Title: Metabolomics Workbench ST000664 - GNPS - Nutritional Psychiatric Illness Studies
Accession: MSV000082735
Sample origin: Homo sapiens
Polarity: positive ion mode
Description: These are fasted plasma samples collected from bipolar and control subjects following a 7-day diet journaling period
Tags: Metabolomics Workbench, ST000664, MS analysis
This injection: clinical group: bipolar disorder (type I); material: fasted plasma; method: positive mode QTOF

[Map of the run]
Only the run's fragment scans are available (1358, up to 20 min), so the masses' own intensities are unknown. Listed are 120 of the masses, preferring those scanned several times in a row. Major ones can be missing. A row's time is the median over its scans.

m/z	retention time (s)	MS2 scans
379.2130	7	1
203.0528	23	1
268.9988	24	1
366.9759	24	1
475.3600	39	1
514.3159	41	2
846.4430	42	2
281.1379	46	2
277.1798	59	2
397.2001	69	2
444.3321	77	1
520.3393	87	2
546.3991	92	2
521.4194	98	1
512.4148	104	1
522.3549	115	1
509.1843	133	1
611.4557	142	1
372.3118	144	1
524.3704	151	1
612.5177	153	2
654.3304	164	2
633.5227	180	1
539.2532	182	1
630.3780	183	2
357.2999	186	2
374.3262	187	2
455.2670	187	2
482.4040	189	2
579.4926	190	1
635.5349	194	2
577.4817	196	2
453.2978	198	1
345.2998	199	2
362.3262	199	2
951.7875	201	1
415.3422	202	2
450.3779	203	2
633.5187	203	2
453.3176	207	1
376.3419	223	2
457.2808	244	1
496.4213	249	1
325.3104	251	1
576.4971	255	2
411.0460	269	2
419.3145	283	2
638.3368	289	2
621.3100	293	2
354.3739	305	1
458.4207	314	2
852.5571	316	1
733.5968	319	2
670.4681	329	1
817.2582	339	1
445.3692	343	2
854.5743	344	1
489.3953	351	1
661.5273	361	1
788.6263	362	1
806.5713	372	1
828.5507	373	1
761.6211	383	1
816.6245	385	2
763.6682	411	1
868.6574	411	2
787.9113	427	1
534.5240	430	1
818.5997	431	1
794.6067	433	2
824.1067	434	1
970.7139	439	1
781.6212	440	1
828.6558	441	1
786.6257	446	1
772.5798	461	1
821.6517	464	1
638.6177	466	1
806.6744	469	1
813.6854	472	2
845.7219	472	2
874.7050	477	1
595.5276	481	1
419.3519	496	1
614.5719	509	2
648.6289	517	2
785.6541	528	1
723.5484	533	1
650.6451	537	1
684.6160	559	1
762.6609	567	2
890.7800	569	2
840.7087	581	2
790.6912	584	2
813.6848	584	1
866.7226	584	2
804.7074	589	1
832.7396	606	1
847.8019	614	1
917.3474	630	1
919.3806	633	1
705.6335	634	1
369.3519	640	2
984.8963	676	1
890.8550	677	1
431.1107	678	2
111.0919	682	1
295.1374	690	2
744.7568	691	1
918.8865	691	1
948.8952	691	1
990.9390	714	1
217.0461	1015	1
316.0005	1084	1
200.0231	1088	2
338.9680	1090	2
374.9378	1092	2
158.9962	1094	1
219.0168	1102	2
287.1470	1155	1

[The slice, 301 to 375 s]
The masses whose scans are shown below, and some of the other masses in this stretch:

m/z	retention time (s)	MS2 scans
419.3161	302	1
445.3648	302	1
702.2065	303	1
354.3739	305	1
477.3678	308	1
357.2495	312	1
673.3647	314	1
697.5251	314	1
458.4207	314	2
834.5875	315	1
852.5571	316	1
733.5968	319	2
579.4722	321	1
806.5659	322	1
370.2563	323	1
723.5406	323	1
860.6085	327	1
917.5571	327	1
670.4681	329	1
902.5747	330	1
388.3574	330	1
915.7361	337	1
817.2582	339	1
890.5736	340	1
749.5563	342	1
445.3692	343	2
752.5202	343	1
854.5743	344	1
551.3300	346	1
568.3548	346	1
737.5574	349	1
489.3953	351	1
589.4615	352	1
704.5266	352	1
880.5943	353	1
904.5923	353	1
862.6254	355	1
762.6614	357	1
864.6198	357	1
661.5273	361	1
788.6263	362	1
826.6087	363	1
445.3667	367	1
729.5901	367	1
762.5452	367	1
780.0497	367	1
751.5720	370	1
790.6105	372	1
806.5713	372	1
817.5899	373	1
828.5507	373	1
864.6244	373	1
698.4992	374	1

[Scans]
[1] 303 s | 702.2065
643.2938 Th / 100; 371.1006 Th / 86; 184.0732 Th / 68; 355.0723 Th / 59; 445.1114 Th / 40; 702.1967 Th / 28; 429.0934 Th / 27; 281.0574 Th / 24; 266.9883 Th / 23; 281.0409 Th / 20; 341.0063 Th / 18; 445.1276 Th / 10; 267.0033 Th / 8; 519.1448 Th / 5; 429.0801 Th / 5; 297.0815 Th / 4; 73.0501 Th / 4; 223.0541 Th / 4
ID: Reads as siloxane background ion.

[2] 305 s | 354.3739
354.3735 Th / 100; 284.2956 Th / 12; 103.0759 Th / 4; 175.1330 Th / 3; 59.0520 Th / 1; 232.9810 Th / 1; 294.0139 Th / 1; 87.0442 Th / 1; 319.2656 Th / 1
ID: Likely formula C23H47NO ([M+H]+, ion C23H48NO+).
Ranked candidates for C23H47NO [M+H]+: CCCCCCCCCCCCCCCCCC(=O)NCC(C)CC (in silico) 6% | N-(3-methylbutyl)octadecanamide, CCCCCCCCCCCCCCCCCC(=O)NCCC(C)C 5% | not listed 89%

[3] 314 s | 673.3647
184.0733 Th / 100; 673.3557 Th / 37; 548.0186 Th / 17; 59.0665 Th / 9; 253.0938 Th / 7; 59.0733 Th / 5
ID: Ranked ion formulas (unconfirmed): C41H50N2NaO5+, score 0.11.

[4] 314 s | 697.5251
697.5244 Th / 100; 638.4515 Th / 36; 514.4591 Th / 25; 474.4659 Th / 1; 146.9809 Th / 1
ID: Peaks explained: 638.4515 C34H66NNaO6P+, 514.4591 C32H61NNaO2+. [M+Na]+ of SM 32:1;O2, C37H75N2O6P.

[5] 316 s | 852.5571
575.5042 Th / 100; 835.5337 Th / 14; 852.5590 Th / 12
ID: Assigned product ions: 835.5337 C43H80O13P+, 575.5042 C37H67O4+. Likely formula C43H79O13P ([M+NH4]+, ion C43H83NO13P+). Class: Glycerophospholipids.

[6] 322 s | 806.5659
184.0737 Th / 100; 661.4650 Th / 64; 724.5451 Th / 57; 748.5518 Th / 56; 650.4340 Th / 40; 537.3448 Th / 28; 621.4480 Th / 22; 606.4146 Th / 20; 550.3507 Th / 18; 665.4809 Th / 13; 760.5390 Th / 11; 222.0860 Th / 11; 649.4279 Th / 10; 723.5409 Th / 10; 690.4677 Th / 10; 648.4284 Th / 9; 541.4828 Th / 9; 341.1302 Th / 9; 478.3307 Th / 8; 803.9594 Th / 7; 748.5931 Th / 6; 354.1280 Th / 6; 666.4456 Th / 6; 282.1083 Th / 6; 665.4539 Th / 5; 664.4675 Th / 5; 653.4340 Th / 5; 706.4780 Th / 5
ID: Assigned ions: 724.5451 C45H75NO4P+, 621.4480 C33H66O8P+, 184.0737 C5H15NO4P+. Lipid: PC 38:6 (C46H80NO8P, [M+H]+).

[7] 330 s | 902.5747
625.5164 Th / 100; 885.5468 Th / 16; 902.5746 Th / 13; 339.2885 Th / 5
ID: Likely formula C47H81O13P ([M+NH4]+, ion C47H85NO13P+). Class: Glycerophospholipids.

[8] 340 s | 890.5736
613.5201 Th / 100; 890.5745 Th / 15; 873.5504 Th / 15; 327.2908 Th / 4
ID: Fragments: 873.5504 C46H82O13P+, 613.5201 C40H69O4+, 327.2908 C20H39O3+. Fragments are those of a phosphatidylinositol. Mass fits PI 37:4, C46H81O13P, as [M+NH4]+.

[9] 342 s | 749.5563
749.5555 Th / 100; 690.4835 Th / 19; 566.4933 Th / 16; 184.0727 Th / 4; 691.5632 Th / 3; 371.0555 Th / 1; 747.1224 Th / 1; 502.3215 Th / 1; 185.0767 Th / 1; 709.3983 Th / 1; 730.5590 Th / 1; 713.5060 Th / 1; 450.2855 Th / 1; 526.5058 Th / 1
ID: Likely formula C41H79N2O6P ([M+Na]+, ion C41H79N2NaO6P+). Class: Sphingolipids.

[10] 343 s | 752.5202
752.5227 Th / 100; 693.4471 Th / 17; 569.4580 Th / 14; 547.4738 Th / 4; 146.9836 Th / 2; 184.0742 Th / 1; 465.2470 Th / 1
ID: Assigned product ions: 693.4471 C37H67NaO8P+, 146.9836 C4H4O4P+. Likely formula C40H76NO8P ([M+Na]+, ion C40H76NNaO8P+). Class: Glycerophospholipids.

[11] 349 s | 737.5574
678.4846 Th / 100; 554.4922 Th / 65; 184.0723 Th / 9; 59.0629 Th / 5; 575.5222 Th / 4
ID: Likely formula C40H79N2O6P ([M+Na]+, ion C40H79N2NaO6P+).

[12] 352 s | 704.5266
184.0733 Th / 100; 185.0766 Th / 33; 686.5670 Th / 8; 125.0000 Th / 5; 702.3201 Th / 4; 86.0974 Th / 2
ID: Peaks explained: 184.0733 C5H15NO4P+, 125.0000 C2H6O4P+. Lipid: PC 30:1 (C38H74NO8P, [M+H]+). Sum composition; the individual chains are not resolved.

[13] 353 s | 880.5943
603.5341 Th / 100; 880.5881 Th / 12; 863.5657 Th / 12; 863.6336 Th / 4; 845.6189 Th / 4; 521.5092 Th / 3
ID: Peaks explained: 863.5657 C45H84O13P+, 603.5341 C39H71O4+. phosphatidylinositol; PI 36:2; C45H83O13P; [M+NH4]+. Sum composition; the individual chains are not resolved.

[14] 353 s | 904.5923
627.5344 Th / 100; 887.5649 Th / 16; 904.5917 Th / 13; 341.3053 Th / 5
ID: Assigned product ions: 887.5649 C47H84O13P+, 627.5344 C41H71O4+, 341.3053 C21H41O3+. Likely formula C47H83O13P ([M+NH4]+, ion C47H87NO13P+). Class: Glycerophospholipids.

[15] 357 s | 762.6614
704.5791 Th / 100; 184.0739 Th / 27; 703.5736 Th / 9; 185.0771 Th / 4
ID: Tentative composition C43H90N2O6P+. The selected precursor is its M+1 isotope peak.

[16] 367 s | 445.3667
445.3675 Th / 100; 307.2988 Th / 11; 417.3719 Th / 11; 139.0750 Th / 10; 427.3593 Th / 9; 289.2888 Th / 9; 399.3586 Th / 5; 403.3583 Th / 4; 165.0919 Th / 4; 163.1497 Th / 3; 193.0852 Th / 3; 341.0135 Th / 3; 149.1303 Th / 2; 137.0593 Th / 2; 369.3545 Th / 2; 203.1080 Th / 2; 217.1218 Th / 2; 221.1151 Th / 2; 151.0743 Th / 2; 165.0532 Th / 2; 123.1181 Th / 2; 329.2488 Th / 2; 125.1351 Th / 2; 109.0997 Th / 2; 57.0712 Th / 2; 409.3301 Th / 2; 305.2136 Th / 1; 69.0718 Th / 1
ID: Peaks explained: 427.3593 C29H47O2+, 417.3719 C28H49O2+, 307.2988 C21H39O+, 139.0750 C8H11O2+. The ion is C29H49O3+.

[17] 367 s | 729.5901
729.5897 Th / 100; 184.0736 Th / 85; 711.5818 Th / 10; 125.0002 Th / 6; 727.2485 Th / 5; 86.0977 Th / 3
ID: Fragment formulas: 711.5818 C41H80N2O5P+, 184.0736 C5H15NO4P+, 125.0002 C2H6O4P+. Level 3: SM 36:2;O2 | C41H81N2O6P | [M+H]+. Only the total of carbons and double bonds is known.

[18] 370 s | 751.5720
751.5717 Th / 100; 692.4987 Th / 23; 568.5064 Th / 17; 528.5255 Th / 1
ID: Appears at about the same time as scan 17, and the two masses fit one molecule, C41H81N2O6P, as [M+H]+ there and [M+Na]+ here. [M+Na]+ of SM 36:2;O2, C41H81N2O6P.

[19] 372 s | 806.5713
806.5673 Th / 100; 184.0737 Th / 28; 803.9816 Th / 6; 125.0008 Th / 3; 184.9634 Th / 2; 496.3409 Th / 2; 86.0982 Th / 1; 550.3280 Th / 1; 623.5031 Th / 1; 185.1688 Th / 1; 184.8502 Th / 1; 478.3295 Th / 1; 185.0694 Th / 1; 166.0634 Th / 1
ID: Peaks explained: 184.0737 C5H15NO4P+, 125.0008 C2H6O4P+. Level 3: PC 38:6 | C46H80NO8P | [M+H]+.

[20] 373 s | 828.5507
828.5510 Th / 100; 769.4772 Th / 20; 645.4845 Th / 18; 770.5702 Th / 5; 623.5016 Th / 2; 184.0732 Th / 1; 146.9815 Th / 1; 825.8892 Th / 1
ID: Elutes with scan 19, and the two masses fit one molecule, C46H80NO8P, as [M+H]+ there and [M+Na]+ here. So this ion is probably C46H80NNaO8P+.

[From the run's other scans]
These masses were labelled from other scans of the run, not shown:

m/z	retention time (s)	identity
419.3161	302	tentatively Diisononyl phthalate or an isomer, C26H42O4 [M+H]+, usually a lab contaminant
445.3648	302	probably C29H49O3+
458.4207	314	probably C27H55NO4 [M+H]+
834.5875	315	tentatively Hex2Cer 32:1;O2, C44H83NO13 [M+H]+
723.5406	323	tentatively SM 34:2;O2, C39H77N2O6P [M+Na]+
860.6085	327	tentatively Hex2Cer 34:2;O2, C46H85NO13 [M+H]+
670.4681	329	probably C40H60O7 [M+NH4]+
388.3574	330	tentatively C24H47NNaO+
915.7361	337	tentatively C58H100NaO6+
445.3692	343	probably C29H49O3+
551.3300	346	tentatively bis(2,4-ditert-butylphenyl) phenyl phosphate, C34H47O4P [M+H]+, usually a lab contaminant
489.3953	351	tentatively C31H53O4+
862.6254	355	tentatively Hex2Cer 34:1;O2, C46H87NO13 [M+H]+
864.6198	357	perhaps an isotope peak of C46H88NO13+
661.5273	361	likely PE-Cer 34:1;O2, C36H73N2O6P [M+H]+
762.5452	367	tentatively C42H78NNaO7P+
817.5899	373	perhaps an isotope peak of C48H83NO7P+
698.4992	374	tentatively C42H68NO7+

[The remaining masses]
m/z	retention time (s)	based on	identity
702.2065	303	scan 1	probably a siloxane background ion
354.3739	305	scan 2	probably C23H47NO [M+H]+
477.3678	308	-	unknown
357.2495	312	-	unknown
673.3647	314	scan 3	unknown
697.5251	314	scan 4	SM 32:1;O2, C37H75N2O6P [M+Na]+
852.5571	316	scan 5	probably C43H79O13P [M+NH4]+
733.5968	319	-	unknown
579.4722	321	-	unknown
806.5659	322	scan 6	PC 38:6, C46H80NO8P [M+H]+
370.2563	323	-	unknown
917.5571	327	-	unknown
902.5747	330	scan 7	probably C47H81O13P [M+NH4]+
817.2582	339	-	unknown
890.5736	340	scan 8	PI 37:4, C46H81O13P [M+NH4]+
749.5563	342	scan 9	probably C41H79N2O6P [M+Na]+
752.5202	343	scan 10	probably C40H76NO8P [M+Na]+
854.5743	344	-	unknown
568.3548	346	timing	probably [M+NH4]+ of the molecule that gives 551.3300 (tentatively bis(2,4-ditert-butylphenyl) phenyl phosphate), usually a lab contaminant
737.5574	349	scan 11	probably C40H79N2O6P [M+Na]+
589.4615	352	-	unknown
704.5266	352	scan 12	PC 30:1, C38H74NO8P [M+H]+
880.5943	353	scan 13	PI 36:2, C45H83O13P [M+NH4]+
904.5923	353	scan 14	probably C47H83O13P [M+NH4]+
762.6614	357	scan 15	perhaps an isotope peak of C43H90N2O6P+
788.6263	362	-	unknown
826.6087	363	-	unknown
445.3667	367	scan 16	C29H49O3+
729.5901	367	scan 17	SM 36:2;O2, C41H81N2O6P [M+H]+
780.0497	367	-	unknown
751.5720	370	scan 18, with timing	probably [M+Na]+ of the molecule that gives 729.5901 (SM 36:2;O2)
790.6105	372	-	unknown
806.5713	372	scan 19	PC 38:6, C46H80NO8P [M+H]+
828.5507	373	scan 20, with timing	probably [M+Na]+ of the molecule that gives 806.5713 (PC 38:6)
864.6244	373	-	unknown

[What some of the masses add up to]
- At 346 s, 2 masses probably come from one molecule, tentatively bis(2,4-ditert-butylphenyl) phenyl phosphate (C34H47O4P), usually a lab contaminant: 551.3300 [M+H]+ and 568.3548 [M+NH4]+.
- At 367 s, 2 masses probably come from one molecule, SM 36:2;O2 (C41H81N2O6P): 729.5901 [M+H]+ and 751.5720 [M+Na]+.
- At 372 s, 2 masses probably come from one molecule, PC 38:6 (C46H80NO8P): 806.5713 [M+H]+ and 828.5507 [M+Na]+.